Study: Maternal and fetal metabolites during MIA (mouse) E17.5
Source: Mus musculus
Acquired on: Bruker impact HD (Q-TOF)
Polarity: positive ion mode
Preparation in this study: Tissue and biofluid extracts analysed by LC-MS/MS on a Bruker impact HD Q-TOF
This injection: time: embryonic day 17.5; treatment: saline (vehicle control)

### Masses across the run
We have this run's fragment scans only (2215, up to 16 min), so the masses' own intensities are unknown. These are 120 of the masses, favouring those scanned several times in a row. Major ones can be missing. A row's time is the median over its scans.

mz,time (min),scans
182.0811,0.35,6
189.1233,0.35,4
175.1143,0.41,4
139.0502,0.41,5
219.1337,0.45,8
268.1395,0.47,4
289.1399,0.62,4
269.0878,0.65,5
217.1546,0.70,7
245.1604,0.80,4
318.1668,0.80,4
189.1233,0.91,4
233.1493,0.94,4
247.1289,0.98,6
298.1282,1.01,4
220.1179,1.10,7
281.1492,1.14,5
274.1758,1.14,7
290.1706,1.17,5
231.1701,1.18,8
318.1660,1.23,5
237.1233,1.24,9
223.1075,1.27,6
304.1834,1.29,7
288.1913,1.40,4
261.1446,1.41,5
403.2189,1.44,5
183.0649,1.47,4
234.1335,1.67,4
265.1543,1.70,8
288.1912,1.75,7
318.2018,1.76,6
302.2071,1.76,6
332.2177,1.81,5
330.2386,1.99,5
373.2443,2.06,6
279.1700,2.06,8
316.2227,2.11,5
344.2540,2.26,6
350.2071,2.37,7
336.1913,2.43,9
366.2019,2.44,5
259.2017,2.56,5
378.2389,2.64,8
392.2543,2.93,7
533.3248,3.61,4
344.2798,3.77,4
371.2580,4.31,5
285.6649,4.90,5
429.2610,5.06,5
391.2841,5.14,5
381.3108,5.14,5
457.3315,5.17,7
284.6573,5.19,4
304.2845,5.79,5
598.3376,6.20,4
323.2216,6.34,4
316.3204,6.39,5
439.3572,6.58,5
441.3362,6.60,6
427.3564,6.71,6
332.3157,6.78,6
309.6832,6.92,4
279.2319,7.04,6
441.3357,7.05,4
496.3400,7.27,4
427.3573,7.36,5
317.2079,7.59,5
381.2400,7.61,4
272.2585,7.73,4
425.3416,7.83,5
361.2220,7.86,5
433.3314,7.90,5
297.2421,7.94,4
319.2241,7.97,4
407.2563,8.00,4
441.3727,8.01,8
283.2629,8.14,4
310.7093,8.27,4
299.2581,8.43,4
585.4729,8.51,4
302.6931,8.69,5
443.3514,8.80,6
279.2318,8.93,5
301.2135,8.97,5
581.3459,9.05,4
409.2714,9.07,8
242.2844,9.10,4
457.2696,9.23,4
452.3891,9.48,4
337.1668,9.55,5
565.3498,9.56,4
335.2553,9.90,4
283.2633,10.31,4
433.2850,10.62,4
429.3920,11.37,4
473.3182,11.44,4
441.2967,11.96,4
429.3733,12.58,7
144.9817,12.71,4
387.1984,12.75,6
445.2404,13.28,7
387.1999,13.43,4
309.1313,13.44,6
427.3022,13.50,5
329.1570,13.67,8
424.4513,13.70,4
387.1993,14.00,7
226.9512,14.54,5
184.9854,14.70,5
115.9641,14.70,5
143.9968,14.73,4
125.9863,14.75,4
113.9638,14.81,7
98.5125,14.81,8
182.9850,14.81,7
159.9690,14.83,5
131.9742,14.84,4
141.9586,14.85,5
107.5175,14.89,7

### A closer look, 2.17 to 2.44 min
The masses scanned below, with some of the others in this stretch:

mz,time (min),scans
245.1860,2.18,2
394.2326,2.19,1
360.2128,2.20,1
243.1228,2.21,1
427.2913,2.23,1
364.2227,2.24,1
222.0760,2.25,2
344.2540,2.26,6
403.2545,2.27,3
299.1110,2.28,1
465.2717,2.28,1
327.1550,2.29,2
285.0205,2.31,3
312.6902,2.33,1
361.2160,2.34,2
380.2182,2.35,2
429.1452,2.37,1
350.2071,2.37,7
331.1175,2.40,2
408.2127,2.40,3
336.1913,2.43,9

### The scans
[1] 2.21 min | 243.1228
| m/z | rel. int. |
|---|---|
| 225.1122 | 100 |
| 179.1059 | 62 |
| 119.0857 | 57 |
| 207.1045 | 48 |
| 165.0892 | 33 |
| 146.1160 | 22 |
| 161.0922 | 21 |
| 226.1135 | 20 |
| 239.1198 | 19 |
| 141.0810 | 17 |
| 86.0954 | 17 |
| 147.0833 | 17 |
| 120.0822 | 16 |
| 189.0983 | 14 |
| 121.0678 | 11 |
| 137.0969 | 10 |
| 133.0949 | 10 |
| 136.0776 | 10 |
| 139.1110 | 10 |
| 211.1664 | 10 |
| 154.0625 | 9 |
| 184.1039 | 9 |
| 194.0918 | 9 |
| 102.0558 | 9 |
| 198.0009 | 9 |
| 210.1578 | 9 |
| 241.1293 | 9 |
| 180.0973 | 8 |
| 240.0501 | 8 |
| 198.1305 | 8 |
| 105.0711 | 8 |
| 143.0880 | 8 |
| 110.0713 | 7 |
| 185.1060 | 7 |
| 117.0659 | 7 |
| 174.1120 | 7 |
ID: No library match. No confident formula. Losses from the precursor: H2O to 225.1122, CH2O2 + H2O to 179.1059. Low-mass fragments fit 119.0857 C9H11+, 110.0713 C5H8N3+.

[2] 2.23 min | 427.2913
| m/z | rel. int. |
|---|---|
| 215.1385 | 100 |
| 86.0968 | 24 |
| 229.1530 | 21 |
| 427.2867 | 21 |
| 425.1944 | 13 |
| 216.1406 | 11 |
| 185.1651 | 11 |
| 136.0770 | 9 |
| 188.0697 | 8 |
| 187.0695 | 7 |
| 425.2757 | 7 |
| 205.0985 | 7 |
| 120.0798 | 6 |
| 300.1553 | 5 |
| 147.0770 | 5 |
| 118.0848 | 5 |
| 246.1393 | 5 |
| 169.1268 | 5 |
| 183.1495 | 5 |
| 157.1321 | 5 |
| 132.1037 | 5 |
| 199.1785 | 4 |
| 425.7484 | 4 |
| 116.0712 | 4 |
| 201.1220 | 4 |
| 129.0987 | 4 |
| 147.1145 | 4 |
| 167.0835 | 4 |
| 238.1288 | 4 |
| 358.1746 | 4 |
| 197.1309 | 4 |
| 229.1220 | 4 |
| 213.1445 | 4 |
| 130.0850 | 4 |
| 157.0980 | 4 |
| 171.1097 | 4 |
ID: Ion C21H39N4O5+, likely [M+H]+ of C21H38N4O5; structure open.
Peak formulas, by exact mass:
- m/z 86.0968 C5H12N+
- m/z 116.0712 C5H10NO2+
- m/z 120.0798 C8H10N+
- m/z 147.0770 C5H11N2O3+
- m/z 183.1495 C10H19N2O+
- m/z 185.1651 C10H21N2O+
- m/z 188.0697 C11H10NO2+
- m/z 215.1385 C10H19N2O3+
- m/z 300.1553 C13H22N3O5+
- m/z 427.2867 C21H39N4O5+ (precursor)

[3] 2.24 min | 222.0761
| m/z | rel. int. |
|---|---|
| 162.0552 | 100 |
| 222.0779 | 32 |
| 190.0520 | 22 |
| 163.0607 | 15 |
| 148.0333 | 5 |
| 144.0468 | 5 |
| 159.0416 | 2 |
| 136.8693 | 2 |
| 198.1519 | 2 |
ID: Ion formula probably C11H12NO4+. A better scan would help confirm this.
Peak formulas, by exact mass:
- m/z 162.0552 C9H8NO2+
- m/z 222.0779 C11H12NO4+ (precursor)

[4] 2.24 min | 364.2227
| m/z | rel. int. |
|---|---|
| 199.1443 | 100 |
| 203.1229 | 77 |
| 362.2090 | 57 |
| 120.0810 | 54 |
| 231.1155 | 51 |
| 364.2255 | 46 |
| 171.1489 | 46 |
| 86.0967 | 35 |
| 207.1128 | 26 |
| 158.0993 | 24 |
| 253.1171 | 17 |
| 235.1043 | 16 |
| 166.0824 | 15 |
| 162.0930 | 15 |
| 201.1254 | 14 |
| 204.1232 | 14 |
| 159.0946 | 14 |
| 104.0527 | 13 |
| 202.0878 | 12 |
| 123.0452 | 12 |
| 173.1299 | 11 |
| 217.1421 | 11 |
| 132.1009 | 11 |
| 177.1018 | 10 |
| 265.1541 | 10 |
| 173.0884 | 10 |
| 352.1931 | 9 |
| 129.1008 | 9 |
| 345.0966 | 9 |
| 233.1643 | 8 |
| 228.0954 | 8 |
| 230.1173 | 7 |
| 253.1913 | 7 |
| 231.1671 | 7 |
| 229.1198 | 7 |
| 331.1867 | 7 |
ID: Ion C19H30N3O4+, likely [M+H]+ of C19H29N3O4; structure open.
Peak formulas, by exact mass:
- m/z 86.0967 C5H12N+
- m/z 120.0810 C8H10N+
- m/z 132.1009 C6H14NO2+
- m/z 166.0824 C4H12N3O4+
- m/z 171.1489 C9H19N2O+
- m/z 177.1018 C10H13N2O+
- m/z 199.1443 C10H19N2O2+
- m/z 201.1254 C12H15N3+•
- m/z 204.1232 C9H18NO4+
- m/z 207.1128 C11H15N2O2+
- m/z 230.1173 C14H16NO2+
- m/z 233.1643 C14H21N2O+
- m/z 253.1171 C12H17N2O4+
- m/z 253.1913 C14H25N2O2+
- m/z 265.1541 C14H21N2O3+
- m/z 364.2255 C19H30N3O4+ (precursor)

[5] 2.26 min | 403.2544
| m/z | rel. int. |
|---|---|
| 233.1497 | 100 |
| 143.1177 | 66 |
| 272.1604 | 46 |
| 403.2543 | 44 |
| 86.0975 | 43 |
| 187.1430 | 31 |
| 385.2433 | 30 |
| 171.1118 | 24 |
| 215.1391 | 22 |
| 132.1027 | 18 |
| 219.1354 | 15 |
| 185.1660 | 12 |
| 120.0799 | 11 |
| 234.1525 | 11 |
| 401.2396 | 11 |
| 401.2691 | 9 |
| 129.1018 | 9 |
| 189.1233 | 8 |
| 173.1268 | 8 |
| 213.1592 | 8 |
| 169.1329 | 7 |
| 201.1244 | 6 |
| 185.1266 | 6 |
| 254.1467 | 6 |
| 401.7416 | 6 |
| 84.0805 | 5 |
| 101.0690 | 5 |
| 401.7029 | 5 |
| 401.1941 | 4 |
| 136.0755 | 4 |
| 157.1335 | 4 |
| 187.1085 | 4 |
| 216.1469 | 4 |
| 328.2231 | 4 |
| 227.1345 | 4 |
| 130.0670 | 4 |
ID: Ion C18H35N4O6+, likely [M+H]+ of C18H34N4O6; structure open.
Peak formulas, by exact mass:
- m/z 84.0805 C5H10N+
- m/z 120.0799 C8H10N+
- m/z 129.1018 C6H13N2O+
- m/z 132.1027 C6H14NO2+
- m/z 136.0755 C8H10NO+
- m/z 143.1177 C7H15N2O+
- m/z 157.1335 C8H17N2O+
- m/z 169.1329 C9H17N2O+
- m/z 171.1118 C8H15N2O2+
- m/z 187.1085 C8H15N2O3+
- m/z 189.1233 C8H17N2O3+
- m/z 213.1592 C11H21N2O2+
- m/z 215.1391 C10H19N2O3+
- m/z 233.1497 C10H21N2O4+
- m/z 272.1604 C12H22N3O4+
- m/z 385.2433 C18H33N4O5+
- m/z 403.2543 C18H35N4O6+ (precursor)

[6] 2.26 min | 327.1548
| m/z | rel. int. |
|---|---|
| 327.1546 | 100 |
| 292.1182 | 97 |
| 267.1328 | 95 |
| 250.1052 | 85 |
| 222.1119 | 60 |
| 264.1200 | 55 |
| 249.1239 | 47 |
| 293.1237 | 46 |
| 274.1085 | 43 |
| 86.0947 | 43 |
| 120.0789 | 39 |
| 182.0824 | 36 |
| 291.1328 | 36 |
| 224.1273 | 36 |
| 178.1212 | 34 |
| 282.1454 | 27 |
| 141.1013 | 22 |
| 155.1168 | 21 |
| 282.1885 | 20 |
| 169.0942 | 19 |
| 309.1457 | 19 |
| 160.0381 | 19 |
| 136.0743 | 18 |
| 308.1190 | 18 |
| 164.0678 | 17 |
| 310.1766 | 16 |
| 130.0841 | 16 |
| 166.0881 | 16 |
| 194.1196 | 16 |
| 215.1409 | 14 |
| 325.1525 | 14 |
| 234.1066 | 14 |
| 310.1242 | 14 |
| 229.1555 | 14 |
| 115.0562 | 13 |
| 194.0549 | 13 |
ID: The ion is C15H23N2O6+. A better scan would help confirm this.

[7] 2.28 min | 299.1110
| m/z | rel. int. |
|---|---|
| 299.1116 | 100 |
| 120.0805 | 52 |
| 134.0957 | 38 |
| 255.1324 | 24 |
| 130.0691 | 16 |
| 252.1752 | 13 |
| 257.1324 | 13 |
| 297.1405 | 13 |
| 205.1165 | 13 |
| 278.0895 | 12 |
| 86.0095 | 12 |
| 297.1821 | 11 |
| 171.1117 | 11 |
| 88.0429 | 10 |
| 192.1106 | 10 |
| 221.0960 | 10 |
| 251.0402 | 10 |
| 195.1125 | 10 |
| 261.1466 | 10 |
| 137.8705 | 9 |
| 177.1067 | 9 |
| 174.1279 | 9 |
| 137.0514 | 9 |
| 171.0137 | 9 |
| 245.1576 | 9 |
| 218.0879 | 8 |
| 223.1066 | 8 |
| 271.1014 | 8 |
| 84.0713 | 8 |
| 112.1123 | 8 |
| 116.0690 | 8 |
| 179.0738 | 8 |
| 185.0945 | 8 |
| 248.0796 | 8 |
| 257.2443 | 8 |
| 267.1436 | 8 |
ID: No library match. No confident formula. Low-mass fragments fit 134.0957 C9H12N+, 120.0805 C8H10N+, 112.1123 C7H14N+. Often a marker: 120.0805 (phenylalanine immonium); isomers are possible.

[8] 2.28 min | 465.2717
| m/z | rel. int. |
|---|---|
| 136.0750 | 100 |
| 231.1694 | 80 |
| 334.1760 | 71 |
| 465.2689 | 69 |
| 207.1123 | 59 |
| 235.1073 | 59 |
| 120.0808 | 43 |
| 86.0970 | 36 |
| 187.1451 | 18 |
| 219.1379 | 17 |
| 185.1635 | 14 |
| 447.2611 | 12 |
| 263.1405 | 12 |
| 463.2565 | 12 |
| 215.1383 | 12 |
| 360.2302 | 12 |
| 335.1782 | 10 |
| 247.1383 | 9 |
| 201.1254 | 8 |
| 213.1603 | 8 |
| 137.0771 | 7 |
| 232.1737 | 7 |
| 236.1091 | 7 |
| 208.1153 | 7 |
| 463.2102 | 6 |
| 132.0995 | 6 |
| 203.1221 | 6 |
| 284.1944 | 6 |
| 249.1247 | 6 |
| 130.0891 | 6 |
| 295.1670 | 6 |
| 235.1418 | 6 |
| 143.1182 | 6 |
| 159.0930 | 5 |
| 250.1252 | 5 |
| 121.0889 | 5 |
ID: Ion C23H37N4O6+, likely [M+H]+ of C23H36N4O6; structure open.
Peak formulas, by exact mass:
- m/z 86.0970 C5H12N+
- m/z 120.0808 C8H10N+
- m/z 136.0750 C8H10NO+
- m/z 143.1182 C7H15N2O+
- m/z 207.1123 C11H15N2O2+
- m/z 213.1603 C11H21N2O2+
- m/z 215.1383 C10H19N2O3+
- m/z 219.1379 C14H19O2+
- m/z 231.1694 C11H23N2O3+
- m/z 235.1073 C12H15N2O3+
- m/z 334.1760 C17H24N3O4+
- m/z 447.2611 C23H35N4O5+
- m/z 465.2689 C23H37N4O6+ (precursor)

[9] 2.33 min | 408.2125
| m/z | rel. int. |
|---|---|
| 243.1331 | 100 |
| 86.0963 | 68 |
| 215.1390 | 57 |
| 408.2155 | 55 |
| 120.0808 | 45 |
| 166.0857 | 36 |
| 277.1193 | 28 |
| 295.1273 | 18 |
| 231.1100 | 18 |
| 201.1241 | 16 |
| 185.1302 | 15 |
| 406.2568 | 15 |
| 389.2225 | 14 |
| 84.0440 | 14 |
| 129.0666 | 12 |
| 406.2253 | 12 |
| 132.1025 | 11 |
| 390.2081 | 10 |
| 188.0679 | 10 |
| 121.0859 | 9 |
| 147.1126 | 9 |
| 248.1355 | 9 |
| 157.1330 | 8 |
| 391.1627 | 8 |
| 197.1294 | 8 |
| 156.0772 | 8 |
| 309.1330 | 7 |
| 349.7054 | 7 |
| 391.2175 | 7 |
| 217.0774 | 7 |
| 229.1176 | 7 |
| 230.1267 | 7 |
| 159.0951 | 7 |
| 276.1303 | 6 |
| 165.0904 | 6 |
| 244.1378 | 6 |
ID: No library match. Formula candidates: C20H30N3O6+, score 0.21. Low-mass fragments fit 147.1126 C6H15N2O2+, 132.1025 C6H14NO2+, 120.0808 C8H10N+, 86.0963 C5H12N+, 84.0440 C4H6NO+. Often a marker: 120.0808 (phenylalanine immonium), 86.0963 (leucine or isoleucine immonium); isomers are possible.

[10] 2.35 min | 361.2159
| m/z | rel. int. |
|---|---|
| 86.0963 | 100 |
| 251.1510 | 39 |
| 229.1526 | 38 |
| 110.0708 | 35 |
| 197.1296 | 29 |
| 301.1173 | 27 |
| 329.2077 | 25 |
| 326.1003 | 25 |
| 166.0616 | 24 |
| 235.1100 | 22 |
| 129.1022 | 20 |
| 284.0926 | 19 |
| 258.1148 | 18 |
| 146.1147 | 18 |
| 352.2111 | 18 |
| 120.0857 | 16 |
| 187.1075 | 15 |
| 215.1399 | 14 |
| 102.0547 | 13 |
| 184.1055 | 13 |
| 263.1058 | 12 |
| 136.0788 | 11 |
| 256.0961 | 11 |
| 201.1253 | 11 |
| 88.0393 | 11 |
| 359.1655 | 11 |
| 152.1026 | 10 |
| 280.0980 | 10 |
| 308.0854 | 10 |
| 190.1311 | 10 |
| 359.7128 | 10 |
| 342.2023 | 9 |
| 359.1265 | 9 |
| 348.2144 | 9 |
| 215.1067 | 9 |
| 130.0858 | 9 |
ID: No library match. No confident formula. Low-mass fragments fit 129.1022 C6H13N2O+, 110.0708 C5H8N3+, 102.0547 C4H8NO2+, 88.0393 C3H6NO2+, 86.0963 C5H12N+. Often a marker: 110.0708 (histidine immonium), 86.0963 (leucine or isoleucine immonium); isomers are possible.

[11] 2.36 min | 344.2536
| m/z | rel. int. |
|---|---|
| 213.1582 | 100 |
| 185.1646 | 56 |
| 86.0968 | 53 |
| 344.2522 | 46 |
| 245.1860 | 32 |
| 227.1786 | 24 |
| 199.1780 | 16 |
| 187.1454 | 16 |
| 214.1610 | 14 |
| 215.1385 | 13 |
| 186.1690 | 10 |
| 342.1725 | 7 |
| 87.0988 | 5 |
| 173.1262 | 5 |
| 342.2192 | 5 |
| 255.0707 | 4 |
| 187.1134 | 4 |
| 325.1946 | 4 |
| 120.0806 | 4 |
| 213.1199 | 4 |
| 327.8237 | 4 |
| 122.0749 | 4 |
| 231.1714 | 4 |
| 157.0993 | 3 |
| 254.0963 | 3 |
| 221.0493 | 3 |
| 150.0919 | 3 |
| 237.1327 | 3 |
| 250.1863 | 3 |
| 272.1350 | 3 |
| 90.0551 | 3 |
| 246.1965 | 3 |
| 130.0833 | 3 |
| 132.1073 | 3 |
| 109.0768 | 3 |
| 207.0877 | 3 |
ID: The ion is C17H34N3O4+. A better scan would help confirm this.

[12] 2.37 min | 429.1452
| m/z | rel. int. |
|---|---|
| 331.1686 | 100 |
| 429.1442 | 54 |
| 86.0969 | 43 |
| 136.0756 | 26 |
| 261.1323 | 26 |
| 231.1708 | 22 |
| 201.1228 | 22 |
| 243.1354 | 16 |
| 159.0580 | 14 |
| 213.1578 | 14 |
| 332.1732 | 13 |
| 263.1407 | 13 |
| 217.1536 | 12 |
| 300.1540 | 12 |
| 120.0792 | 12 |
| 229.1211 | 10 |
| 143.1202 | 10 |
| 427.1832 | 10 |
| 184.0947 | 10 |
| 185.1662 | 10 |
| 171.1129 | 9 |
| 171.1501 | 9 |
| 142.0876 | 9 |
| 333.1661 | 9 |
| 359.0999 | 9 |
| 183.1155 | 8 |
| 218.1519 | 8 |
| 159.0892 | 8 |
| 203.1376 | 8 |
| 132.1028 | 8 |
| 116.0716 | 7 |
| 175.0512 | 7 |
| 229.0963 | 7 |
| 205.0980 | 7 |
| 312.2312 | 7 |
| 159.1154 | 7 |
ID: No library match. No confident formula. Losses from the precursor: H3PO4 to 331.1686. Low-mass fragments fit 171.1129 C8H15N2O2+, 136.0756 C8H10NO+, 86.0969 C5H12N+. Often a marker: 136.0756 (tyrosine immonium), 86.0969 (leucine or isoleucine immonium); isomers are possible.

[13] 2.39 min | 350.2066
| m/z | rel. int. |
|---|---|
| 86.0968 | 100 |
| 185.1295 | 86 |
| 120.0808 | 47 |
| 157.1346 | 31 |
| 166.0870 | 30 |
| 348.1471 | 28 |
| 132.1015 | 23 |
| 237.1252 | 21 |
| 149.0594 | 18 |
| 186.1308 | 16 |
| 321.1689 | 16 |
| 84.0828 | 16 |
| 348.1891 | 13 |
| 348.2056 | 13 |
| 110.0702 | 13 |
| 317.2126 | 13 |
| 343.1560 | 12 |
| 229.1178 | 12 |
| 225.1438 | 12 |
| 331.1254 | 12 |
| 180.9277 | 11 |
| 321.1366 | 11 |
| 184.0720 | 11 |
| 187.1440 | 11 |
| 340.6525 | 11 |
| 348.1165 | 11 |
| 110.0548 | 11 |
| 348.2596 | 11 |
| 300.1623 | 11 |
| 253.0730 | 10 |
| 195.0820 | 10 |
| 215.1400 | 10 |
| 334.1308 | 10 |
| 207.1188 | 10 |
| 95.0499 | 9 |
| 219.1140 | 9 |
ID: Ion C18H28N3O4+, likely [M+H]+ of C18H27N3O4; structure open.

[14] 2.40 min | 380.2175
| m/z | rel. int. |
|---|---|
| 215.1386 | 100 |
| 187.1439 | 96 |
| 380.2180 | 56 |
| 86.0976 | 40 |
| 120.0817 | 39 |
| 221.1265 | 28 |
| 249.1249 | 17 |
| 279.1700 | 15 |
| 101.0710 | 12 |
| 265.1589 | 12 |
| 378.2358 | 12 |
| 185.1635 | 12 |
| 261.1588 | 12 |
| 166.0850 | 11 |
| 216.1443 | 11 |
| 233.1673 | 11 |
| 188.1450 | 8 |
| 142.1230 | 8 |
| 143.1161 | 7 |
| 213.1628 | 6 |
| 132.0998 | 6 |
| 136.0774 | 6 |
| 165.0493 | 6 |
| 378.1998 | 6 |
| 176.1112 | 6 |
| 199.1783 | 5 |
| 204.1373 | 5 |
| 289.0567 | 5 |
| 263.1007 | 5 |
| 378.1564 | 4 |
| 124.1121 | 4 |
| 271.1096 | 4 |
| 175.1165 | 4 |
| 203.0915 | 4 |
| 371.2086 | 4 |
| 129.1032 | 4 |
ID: [M+H]+ of C19H29N3O5; a weak lead is Thr-Leu-Phe, CC(C)CC(NC(=O)C(N)C(C)O)C(=O)NC(Cc1ccccc1)C(=O)O or something close to it. Likely class: Polypeptides.
Peak formulas, by exact mass:
- m/z 101.0710 C4H9N2O+
- m/z 124.1121 C8H14N+
- m/z 142.1230 C8H16NO+
- m/z 187.1439 C9H19N2O2+
- m/z 203.0915 C9H15O5+
- m/z 204.1373 C13H18NO+
- m/z 213.1628 C16H21+
- m/z 215.1386 C10H19N2O3+
- m/z 249.1249 C16H15N3+•
- m/z 261.1588 C15H21N2O2+
- m/z 279.1700 C15H23N2O3+
- m/z 380.2180 C19H30N3O5+ (precursor)
Candidates for C19H29N3O5 [M+H]+, with the chance of each:
- 0.16 Thr-Leu-Phe, CC(C)CC(NC(=O)C(N)C(C)O)C(=O)NC(Cc1ccccc1)C(=O)O
- 0.08 Thr-Ile-Phe, CCC(C)C(NC(=O)C(N)C(C)O)C(=O)NC(Cc1ccccc1)C(=O)O
- 0.76 other

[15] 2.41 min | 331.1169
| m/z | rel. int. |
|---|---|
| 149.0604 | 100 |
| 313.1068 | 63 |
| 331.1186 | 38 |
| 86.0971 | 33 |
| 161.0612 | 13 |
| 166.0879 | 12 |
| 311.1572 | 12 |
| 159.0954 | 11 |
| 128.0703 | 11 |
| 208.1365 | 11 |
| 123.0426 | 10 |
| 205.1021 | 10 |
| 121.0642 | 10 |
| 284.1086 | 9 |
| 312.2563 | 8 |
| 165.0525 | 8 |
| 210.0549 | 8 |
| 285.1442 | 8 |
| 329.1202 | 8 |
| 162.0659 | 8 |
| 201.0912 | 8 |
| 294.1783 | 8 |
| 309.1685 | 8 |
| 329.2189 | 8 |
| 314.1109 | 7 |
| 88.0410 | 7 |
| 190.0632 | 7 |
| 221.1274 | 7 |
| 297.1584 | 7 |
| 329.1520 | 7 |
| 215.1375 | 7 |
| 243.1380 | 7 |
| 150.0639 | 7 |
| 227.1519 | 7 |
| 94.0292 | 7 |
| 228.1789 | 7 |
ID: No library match. No confident formula. Losses from the precursor: H2O to 313.1068. Low-mass fragments fit 128.0703 C6H10NO2+, 94.0292 C5H4NO+.

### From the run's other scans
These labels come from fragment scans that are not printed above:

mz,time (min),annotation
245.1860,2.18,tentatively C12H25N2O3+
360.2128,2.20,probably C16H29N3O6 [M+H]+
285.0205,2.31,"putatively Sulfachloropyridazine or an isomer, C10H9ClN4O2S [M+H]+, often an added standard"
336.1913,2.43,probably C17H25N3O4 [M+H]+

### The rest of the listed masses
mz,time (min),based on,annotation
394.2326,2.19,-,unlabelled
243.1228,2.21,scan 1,unlabelled
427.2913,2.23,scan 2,probably C21H38N4O5 [M+H]+
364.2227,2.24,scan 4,probably C19H29N3O4 [M+H]+
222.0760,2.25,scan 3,tentatively C11H12NO4+
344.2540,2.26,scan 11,probably C17H34N3O4+
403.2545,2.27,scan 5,probably C18H34N4O6 [M+H]+
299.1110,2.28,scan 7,unlabelled
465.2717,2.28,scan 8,probably C23H36N4O6 [M+H]+
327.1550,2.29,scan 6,probably C15H23N2O6+
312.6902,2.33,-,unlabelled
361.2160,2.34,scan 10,unlabelled
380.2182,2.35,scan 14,"tentatively Thr-Leu-Phe or an isomer, C19H29N3O5 [M+H]+"
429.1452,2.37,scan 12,unlabelled
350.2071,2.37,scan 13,probably C18H27N3O4 [M+H]+
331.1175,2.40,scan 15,unlabelled
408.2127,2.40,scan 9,unlabelled